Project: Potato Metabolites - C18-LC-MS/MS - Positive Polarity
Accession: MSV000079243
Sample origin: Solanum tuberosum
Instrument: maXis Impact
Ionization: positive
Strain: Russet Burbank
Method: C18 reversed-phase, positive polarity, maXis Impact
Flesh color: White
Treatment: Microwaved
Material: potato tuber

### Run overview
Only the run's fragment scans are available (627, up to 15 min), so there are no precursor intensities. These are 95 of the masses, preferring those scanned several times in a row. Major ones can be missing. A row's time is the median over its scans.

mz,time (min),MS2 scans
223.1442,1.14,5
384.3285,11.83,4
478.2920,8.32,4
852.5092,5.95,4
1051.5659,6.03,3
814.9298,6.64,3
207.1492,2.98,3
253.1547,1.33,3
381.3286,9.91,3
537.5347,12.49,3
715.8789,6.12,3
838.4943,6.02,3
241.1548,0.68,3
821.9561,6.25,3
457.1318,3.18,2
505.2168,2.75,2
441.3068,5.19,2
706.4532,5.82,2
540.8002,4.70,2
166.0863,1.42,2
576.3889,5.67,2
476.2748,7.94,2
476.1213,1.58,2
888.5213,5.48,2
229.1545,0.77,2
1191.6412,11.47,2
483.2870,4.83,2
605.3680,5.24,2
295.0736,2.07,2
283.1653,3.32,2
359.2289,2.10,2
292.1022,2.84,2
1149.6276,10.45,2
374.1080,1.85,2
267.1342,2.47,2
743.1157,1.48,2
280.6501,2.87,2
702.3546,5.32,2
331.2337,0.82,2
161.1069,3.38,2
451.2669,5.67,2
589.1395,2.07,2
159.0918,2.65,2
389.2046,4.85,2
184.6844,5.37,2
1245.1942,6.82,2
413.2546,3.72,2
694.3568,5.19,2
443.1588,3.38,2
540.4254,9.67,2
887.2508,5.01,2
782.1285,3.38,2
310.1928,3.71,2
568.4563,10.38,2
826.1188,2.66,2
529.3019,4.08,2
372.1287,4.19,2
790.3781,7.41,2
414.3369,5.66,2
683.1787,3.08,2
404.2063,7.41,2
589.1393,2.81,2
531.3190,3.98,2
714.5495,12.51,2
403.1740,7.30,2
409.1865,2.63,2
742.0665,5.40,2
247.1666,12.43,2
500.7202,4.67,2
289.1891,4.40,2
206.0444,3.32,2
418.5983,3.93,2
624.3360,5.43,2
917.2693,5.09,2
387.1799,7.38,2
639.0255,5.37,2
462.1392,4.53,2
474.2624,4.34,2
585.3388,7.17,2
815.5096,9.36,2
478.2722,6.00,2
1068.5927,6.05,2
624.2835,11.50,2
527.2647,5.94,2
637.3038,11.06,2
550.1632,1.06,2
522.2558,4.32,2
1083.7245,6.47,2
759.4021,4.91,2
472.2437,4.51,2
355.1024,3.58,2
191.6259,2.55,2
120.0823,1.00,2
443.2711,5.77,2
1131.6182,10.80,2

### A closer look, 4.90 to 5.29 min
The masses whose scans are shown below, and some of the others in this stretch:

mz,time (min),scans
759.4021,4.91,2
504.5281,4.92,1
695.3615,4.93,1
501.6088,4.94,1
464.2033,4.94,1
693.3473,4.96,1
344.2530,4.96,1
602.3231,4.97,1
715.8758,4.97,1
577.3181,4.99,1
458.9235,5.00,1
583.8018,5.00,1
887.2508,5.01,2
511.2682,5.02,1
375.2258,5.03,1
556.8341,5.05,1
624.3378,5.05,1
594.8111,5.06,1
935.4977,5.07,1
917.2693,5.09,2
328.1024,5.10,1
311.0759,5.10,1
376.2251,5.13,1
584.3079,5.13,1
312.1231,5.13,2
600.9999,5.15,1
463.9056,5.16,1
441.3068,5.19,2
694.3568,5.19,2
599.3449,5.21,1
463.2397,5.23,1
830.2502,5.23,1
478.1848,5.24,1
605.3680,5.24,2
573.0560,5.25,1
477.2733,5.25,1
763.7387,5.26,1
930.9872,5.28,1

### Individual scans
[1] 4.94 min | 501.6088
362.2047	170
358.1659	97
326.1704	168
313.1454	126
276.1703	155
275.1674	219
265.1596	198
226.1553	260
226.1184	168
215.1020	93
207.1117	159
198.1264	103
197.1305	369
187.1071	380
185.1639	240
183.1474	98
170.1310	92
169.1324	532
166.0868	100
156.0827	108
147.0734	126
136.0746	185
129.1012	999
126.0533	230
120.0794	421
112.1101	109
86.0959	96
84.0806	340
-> Low-mass fragments fit 86.0959 C5H12N+, 84.0806 C5H10N+.

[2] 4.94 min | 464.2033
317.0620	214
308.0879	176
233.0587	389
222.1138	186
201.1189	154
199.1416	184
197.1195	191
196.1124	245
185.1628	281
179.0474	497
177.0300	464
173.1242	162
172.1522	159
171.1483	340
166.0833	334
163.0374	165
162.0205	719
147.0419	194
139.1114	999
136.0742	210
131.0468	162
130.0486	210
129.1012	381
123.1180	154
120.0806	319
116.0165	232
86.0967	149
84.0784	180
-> Low-mass fragments fit 123.1180 C9H15+, 86.0967 C5H12N+.

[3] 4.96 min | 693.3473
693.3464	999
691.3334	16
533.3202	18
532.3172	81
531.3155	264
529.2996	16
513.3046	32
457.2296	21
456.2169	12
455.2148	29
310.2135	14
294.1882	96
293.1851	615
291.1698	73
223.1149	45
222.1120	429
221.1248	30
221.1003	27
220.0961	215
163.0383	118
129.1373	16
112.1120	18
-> Likely O=C(C=Cc1ccc(O)c(O)c1)NCCCN(CCCCNCCCNC(=O)CCc1ccc(O)c(O)c1)C(=O)CCc1ccc(O)c(O)c1 (C37H48N4O9, [M+H]+). Likely class: Phenols.
Candidates for C37H48N4O9 [M+H]+, with the chance of each:
- O=C(C=Cc1ccc(O)c(O)c1)NCCCN(CCCCNCCCNC(=O)CCc1ccc(O)c(O)c1)C(=O)CCc1ccc(O)c(O)c1: 74%
- something else: 26%
Peaks:
- 163.0383 = C9H7O3+ caffeoyl acylium
- 220.0961 = C12H14NO3+
- 221.1248 = C7H17N4O4+
- 222.1120 = C12H16NO3+
- 291.1698 = C16H23N2O3+
- 293.1851 = C16H25N2O3+
- 693.3464 = C37H49N4O9+ precursor

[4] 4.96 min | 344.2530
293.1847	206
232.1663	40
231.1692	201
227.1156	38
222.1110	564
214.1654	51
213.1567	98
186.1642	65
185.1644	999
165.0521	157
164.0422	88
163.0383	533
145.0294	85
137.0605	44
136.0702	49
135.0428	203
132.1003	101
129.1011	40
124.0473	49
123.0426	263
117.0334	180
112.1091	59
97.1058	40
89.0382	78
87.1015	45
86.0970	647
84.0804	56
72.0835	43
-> Ion C17H34N3O4+, likely [M+H]+ of C17H33N3O4; structure open. Likely class: Polypeptides.
Peaks:
- 84.0804 = C5H10N+
- 86.0970 = C5H12N+
- 89.0382 = C7H5+
- 117.0334 = C8H5O+
- 123.0426 = C5H5N3O+•
- 137.0605 = C8H9O2+
- 145.0294 = C9H5O2+
- 163.0383 = C9H7O3+
- 185.1644 = C10H21N2O+
- 231.1692 = C11H23N2O3+

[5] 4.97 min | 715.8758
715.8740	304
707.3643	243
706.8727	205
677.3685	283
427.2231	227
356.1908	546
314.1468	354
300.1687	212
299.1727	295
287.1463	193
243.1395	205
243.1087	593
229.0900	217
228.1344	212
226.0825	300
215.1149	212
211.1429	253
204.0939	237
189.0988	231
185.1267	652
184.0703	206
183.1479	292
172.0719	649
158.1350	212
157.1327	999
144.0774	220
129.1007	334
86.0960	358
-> Low-mass fragments fit 86.0960 C5H12N+.

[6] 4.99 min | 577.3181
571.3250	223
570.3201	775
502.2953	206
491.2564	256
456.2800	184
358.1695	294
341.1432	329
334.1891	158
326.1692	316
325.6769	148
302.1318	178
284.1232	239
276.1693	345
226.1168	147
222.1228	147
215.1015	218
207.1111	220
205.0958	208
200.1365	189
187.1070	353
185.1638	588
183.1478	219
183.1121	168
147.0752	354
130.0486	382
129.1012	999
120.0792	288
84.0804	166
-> Low-mass fragments fit 147.0752 C5H11N2O3+, 84.0804 C5H10N+.

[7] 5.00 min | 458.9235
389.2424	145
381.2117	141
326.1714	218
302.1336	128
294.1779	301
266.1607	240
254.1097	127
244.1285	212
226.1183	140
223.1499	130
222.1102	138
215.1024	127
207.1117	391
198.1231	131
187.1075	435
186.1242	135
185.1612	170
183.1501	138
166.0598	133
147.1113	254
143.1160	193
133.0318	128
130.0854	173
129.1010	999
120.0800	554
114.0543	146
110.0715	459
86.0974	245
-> Low-mass fragments fit 86.0974 C5H12N+.

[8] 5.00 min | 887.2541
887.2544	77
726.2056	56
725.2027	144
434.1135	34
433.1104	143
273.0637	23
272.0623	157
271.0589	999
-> Tentative composition C42H47O21+. A better scan would help confirm this.
Candidates for C42H47O21 [M]+, with the chance of each:
- Pelargonidin 3-(4'''-p-coumarylrutinoside)-5-glucoside, CC1OC(OCC2OC(Oc3cc4c(OC5OC(CO)C(O)C(O)C5O)cc(O)cc4[o+]c3-c3ccc(O)cc3)C(O)C(O)C2O)C(O)C(O)C1OC(=O)C=Cc1ccc(O)cc1: 26%
- CC1OC(OCC2OC(Oc3cc4c(OC5OC(O)C(O)C(O)C5CO)cc(O)cc4[o+]c3-c3ccc(O)cc3)C(O)C(O)C2O)C(O)C(O)C1OC(=O)C=Cc1ccc(O)cc1: 5%
- something else: 69%
Peaks:
- 271.0589 = C15H11O5+
- 433.1104 = C21H21O10+
- 725.2027 = C36H37O16+
- 887.2544 = C42H47O21+ precursor

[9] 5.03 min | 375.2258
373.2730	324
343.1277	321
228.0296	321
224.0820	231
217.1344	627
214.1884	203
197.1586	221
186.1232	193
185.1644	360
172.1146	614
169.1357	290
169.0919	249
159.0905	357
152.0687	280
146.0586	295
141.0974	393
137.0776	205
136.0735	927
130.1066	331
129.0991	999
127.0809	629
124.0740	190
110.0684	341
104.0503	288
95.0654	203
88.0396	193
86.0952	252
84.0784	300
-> Low-mass fragments fit 104.0503 C7H6N+, 88.0396 C3H6NO2+, 86.0952 C5H12N+.

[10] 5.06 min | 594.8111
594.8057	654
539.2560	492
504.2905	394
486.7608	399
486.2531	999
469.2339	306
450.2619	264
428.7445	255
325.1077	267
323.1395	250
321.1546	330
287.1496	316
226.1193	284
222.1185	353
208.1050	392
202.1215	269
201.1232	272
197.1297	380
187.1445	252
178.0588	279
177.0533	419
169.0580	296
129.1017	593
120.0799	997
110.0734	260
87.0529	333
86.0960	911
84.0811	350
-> Low-mass fragments fit 86.0960 C5H12N+, 84.0811 C5H10N+.

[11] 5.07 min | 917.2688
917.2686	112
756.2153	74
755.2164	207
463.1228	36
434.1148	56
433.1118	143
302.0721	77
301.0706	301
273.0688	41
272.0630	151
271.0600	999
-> Ion C43H49O22+, likely [M]+ of C43H49O22; structure open. Likely class: Flavonoids.
Candidates for C43H49O22 [M]+, with the chance of each:
- Pelargonidin 3-(4'''-feruloylrutinoside)-5-glucoside, COc1cc(C=CC(=O)OC2C(C)OC(OCC3OC(Oc4cc5c(OC6OC(CO)C(O)C(O)C6O)cc(O)cc5[o+]c4-c4ccc(O)cc4)C(O)C(O)C3O)C(O)C2O)ccc1O: 27%
- something else: 73%
Peaks:
- 271.0600 = C15H11O5+
- 301.0706 = C16H13O6+
- 433.1118 = C21H21O10+
- 755.2164 = C37H39O17+
- 917.2686 = C43H49O22+ precursor

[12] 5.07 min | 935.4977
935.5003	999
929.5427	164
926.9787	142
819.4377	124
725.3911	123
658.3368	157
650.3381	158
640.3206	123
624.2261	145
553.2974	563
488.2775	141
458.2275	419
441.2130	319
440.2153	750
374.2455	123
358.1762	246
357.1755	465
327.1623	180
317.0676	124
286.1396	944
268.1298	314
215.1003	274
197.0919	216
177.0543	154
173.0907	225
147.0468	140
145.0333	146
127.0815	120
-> Tentative composition C47H76NaO17+.
Peaks:
- 177.0543 = C10H9O3+
- 317.0676 = C16H13O7+
- 327.1623 = C13H27O9+
- 357.1755 = C14H29O10+
- 441.2130 = C22H33O9+
- 640.3206 = C34H49NaO10+•
- 935.5003 = C47H76NaO17+ precursor

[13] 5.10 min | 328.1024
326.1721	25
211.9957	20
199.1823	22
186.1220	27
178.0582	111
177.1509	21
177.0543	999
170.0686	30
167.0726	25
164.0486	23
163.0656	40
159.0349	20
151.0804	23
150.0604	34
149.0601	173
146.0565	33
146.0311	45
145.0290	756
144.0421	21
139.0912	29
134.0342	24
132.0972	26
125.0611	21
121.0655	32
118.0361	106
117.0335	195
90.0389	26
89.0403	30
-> Level 3: C14H14O8 | [M+NH4]+ | feruloyl malate or isomer | COc1cc(C=CC(=O)OC(CC(=O)O)C(=O)O)ccc1O. (Phenylpropanoids and polyketides > Cinnamic acids and derivatives).
Peaks:
- 117.0335 = C8H5O+
- 145.0290 = C9H5O2+
- 149.0601 = C9H9O2+
- 177.0543 = C10H9O3+

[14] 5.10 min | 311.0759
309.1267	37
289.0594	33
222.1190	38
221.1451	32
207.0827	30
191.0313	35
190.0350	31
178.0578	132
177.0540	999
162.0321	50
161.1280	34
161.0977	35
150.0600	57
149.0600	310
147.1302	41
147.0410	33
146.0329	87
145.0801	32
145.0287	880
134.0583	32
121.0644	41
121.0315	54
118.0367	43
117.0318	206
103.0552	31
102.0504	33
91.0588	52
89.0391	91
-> Comes out with scan 13, and together they fit one molecule, C14H14O8, as [M+NH4]+ there and [M+H]+ here. [M+H]+ of C14H14O8; a weak lead is feruloyl malate, COc1cc(C=CC(=O)OC(CC(=O)O)C(=O)O)ccc1O or something close to it. A better scan would help confirm this.
Candidates for C14H14O8 [M+H]+, with the chance of each:
- feruloyl malate, COc1cc(C=CC(=O)OC(CC(=O)O)C(=O)O)ccc1O: 19%
- COc1cc(C=CC(=O)OC(=O)C(O)CC(=O)O)ccc1O: 3%
- something else: 78%
Peaks:
- 89.0391 = C7H5+
- 121.0644 = C8H9O+
- 145.0287 = C9H5O2+
- 149.0600 = C9H9O2+
- 177.0540 = C10H9O3+

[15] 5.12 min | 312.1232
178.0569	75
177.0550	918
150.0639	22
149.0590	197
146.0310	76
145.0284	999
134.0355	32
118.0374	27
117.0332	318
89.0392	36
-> Ion formula C18H18NO4+; adduct and structure open.
Peaks:
- 117.0332 = C8H5O+
- 145.0284 = C9H5O2+
- 149.0590 = C9H9O2+
- 177.0550 = C10H9O3+

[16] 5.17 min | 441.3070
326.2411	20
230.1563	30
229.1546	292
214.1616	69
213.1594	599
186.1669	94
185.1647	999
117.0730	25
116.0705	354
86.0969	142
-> Ion C22H41N4O5+, likely [M+H]+ of C22H40N4O5; structure open.
Peaks:
- 86.0969 = C5H12N+
- 116.0705 = C5H10NO2+
- 185.1647 = C10H21N2O+
- 213.1594 = C11H21N2O2+
- 229.1546 = C11H21N2O3+

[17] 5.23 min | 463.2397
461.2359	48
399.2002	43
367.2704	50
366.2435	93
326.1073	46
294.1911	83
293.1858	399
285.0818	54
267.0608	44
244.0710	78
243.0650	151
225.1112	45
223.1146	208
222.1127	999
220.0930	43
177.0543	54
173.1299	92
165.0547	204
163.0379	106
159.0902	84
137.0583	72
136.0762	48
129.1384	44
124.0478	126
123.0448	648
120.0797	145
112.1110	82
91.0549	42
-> Low-mass fragments fit 123.0448 C7H7O2+, 112.1110 C7H14N+.

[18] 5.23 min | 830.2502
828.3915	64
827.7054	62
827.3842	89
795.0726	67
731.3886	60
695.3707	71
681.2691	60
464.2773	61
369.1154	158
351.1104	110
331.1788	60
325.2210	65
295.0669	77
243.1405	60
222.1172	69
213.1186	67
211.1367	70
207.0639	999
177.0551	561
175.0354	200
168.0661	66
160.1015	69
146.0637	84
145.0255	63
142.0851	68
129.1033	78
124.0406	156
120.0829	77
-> Tentative composition C39H44NO19+.
Peaks:
- 168.0661 = C8H10NO3+
- 177.0551 = C10H9O3+
- 207.0639 = C11H11O4+
- 295.0669 = C10H15O10+
- 351.1104 = C20H17NO5+•
- 464.2773 = C29H38NO4+

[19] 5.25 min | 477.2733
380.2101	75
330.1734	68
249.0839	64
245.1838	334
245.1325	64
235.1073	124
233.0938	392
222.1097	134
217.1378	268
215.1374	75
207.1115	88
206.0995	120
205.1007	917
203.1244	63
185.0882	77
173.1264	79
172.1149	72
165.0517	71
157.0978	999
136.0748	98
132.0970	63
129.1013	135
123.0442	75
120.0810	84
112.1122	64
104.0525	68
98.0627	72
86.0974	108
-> Ion C21H41N4O6S+, likely [M+H]+ of C21H40N4O6S; structure open. Likely class: Carboxylic acids and derivatives.
Peaks:
- 86.0974 = C5H12N+
- 104.0525 = C4H10NS+
- 112.1122 = C7H14N+
- 123.0442 = C7H7O2+
- 136.0748 = C8H10NO+
- 157.0978 = C7H13N2O2+
- 165.0517 = C4H9N2O5+
- 172.1149 = C9H18NS+
- 206.0995 = C12H16NS+
- 207.1115 = C11H15N2O2+
- 215.1374 = C10H19N2O3+
- 217.1378 = C10H21N2OS+
- 235.1073 = C12H15N2O3+
- 249.0839 = C7H13N4O6+
- 330.1734 = C16H28NO4S+
- 380.2101 = C17H34NO6S+ loss of C4H7N3

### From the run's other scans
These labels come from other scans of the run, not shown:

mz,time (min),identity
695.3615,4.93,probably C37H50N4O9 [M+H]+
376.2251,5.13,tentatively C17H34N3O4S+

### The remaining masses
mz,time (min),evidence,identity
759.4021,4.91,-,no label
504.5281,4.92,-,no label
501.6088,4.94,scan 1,no label
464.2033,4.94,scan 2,no label
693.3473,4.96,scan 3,"likely O=C(C=Cc1ccc(O)c(O)c1)NCCCN(CCCCNCCCNC(=O)CCc1ccc(O)c(O)c1)C(=O)CCc1ccc(O)c(O)c1, C37H48N4O9 [M+H]+"
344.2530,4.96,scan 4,probably C17H33N3O4 [M+H]+
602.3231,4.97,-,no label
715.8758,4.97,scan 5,no label
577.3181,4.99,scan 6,no label
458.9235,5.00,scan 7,no label
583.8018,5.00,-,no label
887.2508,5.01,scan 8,tentatively C42H47O21+
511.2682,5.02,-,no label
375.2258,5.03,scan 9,no label
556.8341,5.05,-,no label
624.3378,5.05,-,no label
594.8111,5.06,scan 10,no label
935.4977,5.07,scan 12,tentatively C47H76NaO17+
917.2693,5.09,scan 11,probably C43H49O22 [M]+
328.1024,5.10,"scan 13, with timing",probably [M+NH4]+ of the molecule that gives 311.0759 (tentatively feruloyl malate or an isomer)
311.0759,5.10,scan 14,"tentatively feruloyl malate or an isomer, C14H14O8 [M+H]+"
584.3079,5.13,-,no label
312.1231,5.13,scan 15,C18H18NO4+
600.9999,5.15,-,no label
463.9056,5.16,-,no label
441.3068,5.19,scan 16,probably C22H40N4O5 [M+H]+
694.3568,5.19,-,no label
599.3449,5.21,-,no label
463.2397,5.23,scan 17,no label
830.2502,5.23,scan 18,tentatively C39H44NO19+
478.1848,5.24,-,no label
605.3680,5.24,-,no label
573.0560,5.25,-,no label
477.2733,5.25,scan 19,probably C21H40N4O6S [M+H]+
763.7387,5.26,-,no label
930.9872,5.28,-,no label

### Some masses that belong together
- At 5.10 min, 2 masses probably come from one molecule, tentatively feruloyl malate or an isomer (C14H14O8): 311.0759 [M+H]+ and 328.1024 [M+NH4]+.